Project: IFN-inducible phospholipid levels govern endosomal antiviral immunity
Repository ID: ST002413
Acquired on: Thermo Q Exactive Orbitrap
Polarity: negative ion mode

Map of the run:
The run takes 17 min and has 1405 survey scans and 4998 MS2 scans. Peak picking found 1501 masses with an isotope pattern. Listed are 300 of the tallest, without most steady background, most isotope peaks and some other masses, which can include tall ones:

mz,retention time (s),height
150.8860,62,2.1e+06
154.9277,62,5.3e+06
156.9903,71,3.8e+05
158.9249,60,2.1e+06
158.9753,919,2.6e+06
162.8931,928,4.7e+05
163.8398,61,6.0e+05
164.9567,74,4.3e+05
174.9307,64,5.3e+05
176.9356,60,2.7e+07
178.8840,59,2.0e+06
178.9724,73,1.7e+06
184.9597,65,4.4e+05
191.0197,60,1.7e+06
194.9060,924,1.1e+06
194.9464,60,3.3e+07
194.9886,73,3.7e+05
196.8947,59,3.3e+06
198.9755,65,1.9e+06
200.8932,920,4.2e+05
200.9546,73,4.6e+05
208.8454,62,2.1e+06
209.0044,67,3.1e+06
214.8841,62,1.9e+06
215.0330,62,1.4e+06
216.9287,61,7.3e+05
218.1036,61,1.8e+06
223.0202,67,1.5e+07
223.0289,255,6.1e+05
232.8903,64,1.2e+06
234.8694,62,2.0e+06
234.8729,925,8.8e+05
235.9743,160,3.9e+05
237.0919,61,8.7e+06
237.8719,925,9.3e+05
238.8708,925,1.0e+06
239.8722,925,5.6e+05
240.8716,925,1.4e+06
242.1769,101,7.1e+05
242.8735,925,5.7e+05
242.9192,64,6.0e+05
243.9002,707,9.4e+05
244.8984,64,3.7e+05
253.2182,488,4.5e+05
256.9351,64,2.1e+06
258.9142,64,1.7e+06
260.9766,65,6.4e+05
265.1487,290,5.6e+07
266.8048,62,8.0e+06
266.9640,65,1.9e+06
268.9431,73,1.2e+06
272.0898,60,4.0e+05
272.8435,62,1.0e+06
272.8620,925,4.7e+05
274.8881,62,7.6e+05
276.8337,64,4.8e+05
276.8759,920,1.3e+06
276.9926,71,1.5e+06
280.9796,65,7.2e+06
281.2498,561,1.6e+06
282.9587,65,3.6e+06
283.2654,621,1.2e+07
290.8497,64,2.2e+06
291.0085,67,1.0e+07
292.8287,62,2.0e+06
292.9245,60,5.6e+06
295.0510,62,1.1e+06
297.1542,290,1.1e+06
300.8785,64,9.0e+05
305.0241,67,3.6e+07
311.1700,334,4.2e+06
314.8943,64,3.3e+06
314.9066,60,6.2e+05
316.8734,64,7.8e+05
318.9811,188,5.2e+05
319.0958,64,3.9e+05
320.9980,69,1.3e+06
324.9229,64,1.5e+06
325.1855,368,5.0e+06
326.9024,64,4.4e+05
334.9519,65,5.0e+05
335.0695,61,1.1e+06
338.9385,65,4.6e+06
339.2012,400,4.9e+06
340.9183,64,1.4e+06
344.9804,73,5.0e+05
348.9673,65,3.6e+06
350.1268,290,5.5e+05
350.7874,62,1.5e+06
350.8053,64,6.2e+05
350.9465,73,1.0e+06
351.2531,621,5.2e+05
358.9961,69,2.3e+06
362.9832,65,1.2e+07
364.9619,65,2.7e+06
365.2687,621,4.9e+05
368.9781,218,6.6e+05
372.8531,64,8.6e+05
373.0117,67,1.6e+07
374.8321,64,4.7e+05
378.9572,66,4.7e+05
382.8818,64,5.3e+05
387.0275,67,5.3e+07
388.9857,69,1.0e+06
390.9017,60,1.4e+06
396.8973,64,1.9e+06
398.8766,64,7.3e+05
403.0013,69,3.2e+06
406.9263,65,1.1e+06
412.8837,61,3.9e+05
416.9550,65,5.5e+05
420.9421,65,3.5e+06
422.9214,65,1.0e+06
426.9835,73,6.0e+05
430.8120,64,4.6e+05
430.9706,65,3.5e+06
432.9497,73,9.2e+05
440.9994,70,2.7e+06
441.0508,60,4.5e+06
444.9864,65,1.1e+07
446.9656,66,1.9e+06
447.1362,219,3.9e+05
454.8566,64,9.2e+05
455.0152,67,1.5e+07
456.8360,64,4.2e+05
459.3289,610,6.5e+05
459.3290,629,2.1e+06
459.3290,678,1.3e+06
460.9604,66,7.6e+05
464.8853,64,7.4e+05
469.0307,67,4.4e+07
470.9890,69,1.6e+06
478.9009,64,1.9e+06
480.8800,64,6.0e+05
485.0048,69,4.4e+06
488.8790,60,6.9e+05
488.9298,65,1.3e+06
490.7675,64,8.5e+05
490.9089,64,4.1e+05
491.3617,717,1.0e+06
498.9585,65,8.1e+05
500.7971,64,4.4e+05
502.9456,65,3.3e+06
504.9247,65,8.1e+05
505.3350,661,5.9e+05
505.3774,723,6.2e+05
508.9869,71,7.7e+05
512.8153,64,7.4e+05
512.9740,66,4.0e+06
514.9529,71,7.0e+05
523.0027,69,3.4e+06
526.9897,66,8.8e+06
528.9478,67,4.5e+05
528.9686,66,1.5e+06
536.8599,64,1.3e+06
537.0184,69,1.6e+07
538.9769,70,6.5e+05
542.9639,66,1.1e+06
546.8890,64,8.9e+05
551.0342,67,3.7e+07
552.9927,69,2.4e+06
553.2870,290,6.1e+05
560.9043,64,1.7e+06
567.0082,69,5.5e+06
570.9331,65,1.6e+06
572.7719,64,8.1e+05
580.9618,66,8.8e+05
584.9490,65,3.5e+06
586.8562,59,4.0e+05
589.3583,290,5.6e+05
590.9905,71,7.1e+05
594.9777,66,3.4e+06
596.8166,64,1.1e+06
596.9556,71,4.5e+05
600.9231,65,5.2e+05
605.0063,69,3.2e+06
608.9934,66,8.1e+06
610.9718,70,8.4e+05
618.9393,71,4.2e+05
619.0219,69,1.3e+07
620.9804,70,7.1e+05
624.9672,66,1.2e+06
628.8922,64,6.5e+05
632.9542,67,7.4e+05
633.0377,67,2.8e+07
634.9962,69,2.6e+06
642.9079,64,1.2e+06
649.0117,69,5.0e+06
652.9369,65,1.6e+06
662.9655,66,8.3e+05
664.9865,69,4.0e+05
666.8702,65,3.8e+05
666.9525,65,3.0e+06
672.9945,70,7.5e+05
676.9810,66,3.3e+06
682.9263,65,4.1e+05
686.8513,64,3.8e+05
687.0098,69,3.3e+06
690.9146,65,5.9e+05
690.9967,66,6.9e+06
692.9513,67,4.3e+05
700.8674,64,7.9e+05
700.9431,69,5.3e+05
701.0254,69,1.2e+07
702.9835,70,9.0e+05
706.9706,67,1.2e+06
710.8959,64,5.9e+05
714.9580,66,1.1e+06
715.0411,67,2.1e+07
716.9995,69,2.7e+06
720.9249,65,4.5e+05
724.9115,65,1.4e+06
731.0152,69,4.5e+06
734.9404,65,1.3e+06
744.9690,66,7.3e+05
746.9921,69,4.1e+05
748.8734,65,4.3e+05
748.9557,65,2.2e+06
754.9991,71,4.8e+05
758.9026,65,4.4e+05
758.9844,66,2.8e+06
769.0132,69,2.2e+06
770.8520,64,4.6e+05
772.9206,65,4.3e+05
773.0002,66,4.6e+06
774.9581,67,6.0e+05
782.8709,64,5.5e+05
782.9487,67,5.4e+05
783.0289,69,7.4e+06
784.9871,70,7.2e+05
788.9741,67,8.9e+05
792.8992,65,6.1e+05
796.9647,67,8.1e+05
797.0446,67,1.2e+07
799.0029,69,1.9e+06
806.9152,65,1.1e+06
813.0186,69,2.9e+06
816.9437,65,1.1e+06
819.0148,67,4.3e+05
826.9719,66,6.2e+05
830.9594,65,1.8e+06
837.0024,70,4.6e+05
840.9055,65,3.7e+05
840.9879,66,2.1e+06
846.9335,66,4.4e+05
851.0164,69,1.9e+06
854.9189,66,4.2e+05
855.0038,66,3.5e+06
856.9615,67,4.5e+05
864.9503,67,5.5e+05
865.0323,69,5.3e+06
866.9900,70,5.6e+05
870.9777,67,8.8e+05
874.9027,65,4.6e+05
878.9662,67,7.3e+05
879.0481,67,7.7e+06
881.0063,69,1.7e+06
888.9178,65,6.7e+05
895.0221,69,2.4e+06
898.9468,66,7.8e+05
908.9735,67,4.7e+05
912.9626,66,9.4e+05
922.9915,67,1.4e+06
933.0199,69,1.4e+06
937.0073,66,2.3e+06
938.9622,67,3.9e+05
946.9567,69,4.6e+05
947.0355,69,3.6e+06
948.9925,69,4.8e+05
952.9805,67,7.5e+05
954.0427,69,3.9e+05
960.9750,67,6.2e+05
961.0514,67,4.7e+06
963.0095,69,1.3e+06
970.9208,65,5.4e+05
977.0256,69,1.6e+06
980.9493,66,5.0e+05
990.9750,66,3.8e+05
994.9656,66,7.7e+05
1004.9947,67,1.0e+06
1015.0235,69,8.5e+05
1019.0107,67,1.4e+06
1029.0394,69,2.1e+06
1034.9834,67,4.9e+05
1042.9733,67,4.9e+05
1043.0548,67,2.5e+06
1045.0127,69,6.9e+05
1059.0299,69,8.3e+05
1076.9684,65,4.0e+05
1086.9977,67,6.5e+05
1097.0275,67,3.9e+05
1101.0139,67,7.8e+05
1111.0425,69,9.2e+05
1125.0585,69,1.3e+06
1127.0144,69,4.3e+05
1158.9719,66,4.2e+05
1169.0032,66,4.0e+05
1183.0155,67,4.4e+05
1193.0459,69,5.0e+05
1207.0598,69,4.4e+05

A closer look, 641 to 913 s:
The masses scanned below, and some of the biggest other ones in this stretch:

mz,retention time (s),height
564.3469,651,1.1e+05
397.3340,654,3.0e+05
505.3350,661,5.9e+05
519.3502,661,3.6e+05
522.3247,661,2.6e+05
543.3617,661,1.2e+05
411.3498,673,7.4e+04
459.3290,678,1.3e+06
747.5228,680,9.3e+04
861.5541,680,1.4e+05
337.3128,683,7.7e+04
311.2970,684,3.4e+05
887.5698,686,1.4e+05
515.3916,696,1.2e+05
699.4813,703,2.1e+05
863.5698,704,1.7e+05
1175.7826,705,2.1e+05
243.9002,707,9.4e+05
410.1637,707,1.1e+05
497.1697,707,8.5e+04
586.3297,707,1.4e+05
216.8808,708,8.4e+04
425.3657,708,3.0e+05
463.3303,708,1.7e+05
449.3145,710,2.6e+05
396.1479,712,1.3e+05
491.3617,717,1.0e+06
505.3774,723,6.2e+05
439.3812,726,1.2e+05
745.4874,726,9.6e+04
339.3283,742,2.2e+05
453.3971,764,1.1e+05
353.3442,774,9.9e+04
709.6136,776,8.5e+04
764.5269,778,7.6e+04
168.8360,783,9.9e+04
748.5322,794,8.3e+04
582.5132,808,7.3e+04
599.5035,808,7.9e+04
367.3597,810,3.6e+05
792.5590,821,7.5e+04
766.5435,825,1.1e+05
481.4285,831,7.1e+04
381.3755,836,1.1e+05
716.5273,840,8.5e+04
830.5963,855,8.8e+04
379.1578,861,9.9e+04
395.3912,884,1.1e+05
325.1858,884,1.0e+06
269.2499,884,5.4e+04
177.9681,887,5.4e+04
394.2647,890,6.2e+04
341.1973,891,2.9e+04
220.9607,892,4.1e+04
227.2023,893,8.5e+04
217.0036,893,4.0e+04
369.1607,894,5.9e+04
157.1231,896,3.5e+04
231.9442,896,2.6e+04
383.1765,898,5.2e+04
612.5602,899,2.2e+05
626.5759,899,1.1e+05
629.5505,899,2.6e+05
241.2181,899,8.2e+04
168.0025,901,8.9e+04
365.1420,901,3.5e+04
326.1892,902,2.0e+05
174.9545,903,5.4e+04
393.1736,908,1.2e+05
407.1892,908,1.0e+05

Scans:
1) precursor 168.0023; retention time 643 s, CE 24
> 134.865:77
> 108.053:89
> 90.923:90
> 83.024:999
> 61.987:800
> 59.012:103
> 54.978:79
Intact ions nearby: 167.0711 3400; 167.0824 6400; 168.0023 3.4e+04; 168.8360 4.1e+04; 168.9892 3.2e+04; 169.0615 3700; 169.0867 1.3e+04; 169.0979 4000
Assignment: Unknown.

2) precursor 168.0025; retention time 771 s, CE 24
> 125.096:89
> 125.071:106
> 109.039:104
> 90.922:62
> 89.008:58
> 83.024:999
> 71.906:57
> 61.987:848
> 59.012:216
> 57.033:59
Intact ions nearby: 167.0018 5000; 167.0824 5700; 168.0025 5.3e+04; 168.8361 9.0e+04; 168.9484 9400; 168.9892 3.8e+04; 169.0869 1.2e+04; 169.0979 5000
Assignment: No annotation.

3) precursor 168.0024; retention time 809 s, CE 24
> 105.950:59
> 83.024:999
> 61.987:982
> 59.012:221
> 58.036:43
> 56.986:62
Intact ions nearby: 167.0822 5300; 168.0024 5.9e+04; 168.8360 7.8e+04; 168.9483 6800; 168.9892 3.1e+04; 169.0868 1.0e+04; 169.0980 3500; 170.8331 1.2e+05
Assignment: No annotation.

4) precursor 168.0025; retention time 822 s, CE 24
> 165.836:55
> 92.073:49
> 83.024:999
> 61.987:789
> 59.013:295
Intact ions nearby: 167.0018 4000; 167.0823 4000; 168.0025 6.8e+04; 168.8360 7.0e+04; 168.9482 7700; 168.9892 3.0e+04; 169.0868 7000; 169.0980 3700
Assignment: Unknown.

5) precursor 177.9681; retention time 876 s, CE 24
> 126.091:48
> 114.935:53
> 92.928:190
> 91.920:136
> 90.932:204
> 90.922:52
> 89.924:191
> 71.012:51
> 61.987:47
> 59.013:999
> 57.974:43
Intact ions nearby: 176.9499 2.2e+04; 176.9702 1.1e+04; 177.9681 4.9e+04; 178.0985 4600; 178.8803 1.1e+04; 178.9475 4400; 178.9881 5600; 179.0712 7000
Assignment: Reads as inorganic or metal-containing ion. Estimated probability 0.80.

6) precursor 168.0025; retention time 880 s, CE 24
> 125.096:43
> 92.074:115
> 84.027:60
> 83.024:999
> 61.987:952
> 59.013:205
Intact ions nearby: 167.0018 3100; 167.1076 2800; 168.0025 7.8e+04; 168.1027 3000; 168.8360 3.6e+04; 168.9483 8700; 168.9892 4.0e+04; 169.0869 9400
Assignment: Not annotated.

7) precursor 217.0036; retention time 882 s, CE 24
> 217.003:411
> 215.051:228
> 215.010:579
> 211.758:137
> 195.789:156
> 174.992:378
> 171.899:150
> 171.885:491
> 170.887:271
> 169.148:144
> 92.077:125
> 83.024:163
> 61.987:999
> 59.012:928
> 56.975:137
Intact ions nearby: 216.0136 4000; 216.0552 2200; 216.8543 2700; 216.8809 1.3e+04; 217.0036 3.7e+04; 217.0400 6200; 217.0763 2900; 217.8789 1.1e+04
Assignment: Neutral losses: C2H2O to 174.992.

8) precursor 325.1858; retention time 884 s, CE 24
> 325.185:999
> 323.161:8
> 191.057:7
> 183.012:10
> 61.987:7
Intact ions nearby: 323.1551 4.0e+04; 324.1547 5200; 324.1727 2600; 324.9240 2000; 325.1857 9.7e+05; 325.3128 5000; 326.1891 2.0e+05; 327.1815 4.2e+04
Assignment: The ion is C18H29O3S-. This scan alone may not settle the call.

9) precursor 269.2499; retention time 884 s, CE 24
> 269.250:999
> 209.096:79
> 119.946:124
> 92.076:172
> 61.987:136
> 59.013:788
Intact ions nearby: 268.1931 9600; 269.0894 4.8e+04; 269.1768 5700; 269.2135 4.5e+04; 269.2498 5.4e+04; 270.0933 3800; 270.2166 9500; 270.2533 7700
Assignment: The ion is C17H33O2-. This scan alone may not settle the call. Estimated probability 0.97. The spectrum may be mixed.
Fragment ions: m/z 59.013 C2H3O2-; m/z 269.250 C17H33O2- precursor

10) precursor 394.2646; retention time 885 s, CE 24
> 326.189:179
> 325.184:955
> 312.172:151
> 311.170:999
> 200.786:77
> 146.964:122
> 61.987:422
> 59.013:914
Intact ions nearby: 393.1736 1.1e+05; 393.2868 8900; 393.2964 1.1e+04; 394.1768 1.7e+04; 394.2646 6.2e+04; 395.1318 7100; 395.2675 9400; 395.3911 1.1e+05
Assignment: Candidate ion formulas, none certain: C19H40NO5S-, score 0.10.

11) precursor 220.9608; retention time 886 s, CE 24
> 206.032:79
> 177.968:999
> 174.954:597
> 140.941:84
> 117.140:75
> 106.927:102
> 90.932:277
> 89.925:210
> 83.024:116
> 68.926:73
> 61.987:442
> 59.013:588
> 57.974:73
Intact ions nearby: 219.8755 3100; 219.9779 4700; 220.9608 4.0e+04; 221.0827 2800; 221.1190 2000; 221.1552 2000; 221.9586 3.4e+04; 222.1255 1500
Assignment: Reads as inorganic or metal-containing ion. Estimated probability 0.80.

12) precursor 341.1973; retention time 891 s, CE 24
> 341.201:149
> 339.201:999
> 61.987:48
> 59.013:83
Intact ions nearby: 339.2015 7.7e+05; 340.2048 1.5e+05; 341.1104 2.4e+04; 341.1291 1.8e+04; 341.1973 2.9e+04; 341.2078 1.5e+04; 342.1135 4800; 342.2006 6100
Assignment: Best ion formula, uncertain: C19H31O3S-. What was isolated is the M+2 isotope of that ion. Estimated probability 0.55. The spectrum may be mixed.

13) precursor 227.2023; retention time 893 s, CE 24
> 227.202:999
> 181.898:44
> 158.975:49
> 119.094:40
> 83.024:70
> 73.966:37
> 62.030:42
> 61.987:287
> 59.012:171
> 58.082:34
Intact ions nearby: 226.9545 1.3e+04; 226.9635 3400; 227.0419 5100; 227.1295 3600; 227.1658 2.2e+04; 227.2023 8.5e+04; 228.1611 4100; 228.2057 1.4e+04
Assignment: Best ion formula, uncertain: C14H27O2-.

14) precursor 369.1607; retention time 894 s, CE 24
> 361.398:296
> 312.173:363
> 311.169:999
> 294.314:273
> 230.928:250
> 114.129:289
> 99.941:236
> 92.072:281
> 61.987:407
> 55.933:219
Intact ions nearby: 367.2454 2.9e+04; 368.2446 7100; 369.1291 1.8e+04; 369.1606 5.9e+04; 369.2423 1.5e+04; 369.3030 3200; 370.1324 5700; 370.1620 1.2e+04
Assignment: No confident match or formula.

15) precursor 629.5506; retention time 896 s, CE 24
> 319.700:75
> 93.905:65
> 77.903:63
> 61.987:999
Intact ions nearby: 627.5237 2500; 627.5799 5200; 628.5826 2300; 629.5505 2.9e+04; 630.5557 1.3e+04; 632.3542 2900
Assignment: Reads as inorganic or metal-containing ion. Estimated probability 0.65.

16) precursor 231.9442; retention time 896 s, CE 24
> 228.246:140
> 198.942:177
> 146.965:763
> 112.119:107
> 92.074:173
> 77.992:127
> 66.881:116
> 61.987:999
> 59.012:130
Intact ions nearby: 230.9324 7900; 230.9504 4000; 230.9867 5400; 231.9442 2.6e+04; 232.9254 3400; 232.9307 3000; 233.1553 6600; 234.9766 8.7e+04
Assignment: Reads as inorganic or metal-containing ion. Estimated probability 0.80.

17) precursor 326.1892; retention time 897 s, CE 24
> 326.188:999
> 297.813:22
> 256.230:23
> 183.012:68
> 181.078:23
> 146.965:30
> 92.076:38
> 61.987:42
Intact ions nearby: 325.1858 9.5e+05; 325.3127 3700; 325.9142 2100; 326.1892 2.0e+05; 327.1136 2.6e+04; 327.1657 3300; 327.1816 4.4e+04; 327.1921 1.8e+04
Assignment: Best ion formula, uncertain: C18H29O3S-. What was isolated is the M+1 isotope of that ion.

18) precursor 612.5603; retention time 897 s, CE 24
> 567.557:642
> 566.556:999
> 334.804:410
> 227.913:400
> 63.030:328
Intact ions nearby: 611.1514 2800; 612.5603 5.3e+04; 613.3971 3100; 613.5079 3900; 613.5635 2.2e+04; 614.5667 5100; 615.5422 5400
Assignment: Best ion formula, uncertain: C37H74NO5-. Estimated probability 0.64.
Fragment ions: m/z 566.556 C36H72NO3- (CH2O2 lost)

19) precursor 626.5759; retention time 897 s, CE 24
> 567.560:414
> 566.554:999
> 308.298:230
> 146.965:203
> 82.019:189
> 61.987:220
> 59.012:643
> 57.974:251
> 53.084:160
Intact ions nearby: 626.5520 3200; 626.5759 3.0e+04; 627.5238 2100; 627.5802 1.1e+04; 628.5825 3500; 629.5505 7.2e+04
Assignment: Best ion formula, uncertain: C38H76NO5-. This scan alone may not settle the call.

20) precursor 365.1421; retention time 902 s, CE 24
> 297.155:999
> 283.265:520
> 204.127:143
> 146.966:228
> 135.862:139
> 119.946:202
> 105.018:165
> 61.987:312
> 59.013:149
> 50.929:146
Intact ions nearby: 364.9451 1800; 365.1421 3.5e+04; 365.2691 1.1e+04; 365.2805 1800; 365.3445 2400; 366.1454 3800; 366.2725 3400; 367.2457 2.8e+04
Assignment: No annotation.

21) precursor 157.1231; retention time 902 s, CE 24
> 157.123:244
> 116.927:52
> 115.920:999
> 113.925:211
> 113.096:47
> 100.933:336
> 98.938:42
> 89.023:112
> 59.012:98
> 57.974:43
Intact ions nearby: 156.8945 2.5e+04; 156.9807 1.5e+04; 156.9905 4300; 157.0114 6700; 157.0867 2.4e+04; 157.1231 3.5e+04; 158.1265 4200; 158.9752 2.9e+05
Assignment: Best ion formula, uncertain: C9H17O2-. Much of the strong signal is not assigned to this ion. The spectrum may be mixed.

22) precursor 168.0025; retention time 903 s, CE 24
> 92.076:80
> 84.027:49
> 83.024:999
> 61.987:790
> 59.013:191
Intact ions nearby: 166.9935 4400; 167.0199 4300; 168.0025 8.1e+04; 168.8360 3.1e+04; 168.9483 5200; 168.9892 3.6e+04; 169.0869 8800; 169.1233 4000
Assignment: Not annotated.

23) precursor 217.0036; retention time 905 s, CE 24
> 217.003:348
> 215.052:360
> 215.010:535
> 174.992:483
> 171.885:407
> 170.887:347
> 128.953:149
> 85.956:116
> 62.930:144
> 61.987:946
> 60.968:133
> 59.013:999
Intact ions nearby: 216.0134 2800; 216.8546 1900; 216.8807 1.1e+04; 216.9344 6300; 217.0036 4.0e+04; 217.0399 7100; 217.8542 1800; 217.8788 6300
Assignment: Neutral losses: C2H2O to 174.992.

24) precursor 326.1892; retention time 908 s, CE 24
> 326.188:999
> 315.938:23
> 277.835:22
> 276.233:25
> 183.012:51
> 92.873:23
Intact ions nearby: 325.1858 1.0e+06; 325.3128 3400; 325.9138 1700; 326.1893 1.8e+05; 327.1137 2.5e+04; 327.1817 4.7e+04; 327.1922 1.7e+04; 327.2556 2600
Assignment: Best ion formula, uncertain: C18H29O3S-. What was isolated is the M+1 isotope of that ion.

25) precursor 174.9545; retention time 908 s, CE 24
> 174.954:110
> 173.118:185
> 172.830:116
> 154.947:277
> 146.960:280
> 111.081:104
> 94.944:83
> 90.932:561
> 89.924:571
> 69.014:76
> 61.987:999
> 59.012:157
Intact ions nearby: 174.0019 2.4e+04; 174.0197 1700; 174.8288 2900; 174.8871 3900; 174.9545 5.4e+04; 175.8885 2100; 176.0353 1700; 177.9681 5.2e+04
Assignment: Reads as inorganic or metal-containing ion. Estimated probability 0.80.

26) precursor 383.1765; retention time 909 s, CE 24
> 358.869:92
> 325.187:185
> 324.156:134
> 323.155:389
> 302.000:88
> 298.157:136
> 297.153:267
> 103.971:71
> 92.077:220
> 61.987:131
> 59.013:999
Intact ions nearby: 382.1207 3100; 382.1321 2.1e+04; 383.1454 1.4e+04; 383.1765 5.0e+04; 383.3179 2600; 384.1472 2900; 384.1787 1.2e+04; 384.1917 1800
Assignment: Candidate ion formulas, none certain: C22H24FN2O3-, score 0.14. Neutral losses: C2H4O2 to 323.155.

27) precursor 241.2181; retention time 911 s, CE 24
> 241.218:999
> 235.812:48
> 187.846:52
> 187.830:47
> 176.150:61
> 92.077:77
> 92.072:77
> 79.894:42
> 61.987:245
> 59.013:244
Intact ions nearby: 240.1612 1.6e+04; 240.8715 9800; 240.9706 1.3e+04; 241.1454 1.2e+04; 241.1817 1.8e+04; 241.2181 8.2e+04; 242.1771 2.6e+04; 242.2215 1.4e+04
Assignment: Unassigned.

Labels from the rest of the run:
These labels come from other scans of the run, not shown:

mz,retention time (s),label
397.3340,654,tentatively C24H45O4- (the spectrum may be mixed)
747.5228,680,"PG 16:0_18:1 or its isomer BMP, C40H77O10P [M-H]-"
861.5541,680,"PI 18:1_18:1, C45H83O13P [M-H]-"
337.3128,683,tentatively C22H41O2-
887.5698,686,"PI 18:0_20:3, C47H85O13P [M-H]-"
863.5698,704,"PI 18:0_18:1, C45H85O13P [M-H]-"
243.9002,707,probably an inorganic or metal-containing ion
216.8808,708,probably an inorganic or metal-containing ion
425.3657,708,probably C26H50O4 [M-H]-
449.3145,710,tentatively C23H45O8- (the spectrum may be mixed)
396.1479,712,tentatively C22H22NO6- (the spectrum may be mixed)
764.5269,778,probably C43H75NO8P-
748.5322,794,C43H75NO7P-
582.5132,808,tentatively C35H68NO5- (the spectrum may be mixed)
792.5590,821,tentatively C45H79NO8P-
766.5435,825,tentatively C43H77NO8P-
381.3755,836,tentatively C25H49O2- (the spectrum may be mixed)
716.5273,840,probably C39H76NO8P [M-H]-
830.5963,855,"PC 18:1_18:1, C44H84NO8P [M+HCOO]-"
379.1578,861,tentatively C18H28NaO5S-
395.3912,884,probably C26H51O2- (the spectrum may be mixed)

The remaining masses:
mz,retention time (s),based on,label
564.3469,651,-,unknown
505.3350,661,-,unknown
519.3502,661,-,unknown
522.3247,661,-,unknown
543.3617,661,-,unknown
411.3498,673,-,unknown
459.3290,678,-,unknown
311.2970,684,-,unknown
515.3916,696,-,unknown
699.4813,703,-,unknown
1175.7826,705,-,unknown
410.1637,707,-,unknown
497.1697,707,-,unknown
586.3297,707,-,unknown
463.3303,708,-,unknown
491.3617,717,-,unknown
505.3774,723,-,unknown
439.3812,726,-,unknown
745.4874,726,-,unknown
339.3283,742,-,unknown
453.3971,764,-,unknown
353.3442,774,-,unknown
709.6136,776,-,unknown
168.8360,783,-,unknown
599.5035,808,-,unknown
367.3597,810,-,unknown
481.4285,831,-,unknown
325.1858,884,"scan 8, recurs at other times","probably C18H29O3S- (perhaps background, or a peak's tail)"
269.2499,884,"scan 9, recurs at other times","probably C17H33O2- (the spectrum may be mixed) (perhaps background, or a peak's tail)"
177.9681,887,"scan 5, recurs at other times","probably an inorganic or metal-containing ion (perhaps background, or a peak's tail)"
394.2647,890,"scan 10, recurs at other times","unknown (perhaps background, or a peak's tail)"
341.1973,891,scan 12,perhaps an isotope peak of C19H31O3S-
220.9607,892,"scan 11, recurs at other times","probably an inorganic or metal-containing ion (perhaps background, or a peak's tail)"
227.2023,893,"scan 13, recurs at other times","tentatively C14H27O2- (perhaps background, or a peak's tail)"
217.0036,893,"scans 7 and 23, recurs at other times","unknown (perhaps background, or a peak's tail)"
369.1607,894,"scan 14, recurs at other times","unknown (perhaps background, or a peak's tail)"
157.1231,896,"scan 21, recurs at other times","tentatively C9H17O2- (the spectrum may be mixed) (perhaps background, or a peak's tail)"
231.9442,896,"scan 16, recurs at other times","probably an inorganic or metal-containing ion (perhaps background, or a peak's tail)"
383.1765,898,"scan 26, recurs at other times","unknown (perhaps background, or a peak's tail)"
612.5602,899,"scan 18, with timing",probably [M+HCOO]- of the molecule that gives 626.5759 (tentatively C36H73NO3)
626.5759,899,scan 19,"tentatively C38H76NO5-, which with 612.5602 and 629.5505 fits [M+CH3COO]- of C36H73NO3"
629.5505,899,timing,probably [M+NO3]- of the molecule that gives 626.5759 (tentatively C36H73NO3)
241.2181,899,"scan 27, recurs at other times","unknown (perhaps background, or a peak's tail)"
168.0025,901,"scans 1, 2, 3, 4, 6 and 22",unknown
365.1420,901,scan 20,unknown
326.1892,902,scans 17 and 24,perhaps an isotope peak of C18H29O3S-
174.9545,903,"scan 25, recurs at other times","probably an inorganic or metal-containing ion (perhaps background, or a peak's tail)"
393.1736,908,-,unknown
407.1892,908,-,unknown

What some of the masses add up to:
- At 899 s, 3 masses probably come from one molecule, C36H73NO3: 626.5759 [M+CH3COO]-, 612.5602 [M+HCOO]- and 629.5505 [M+NO3]-.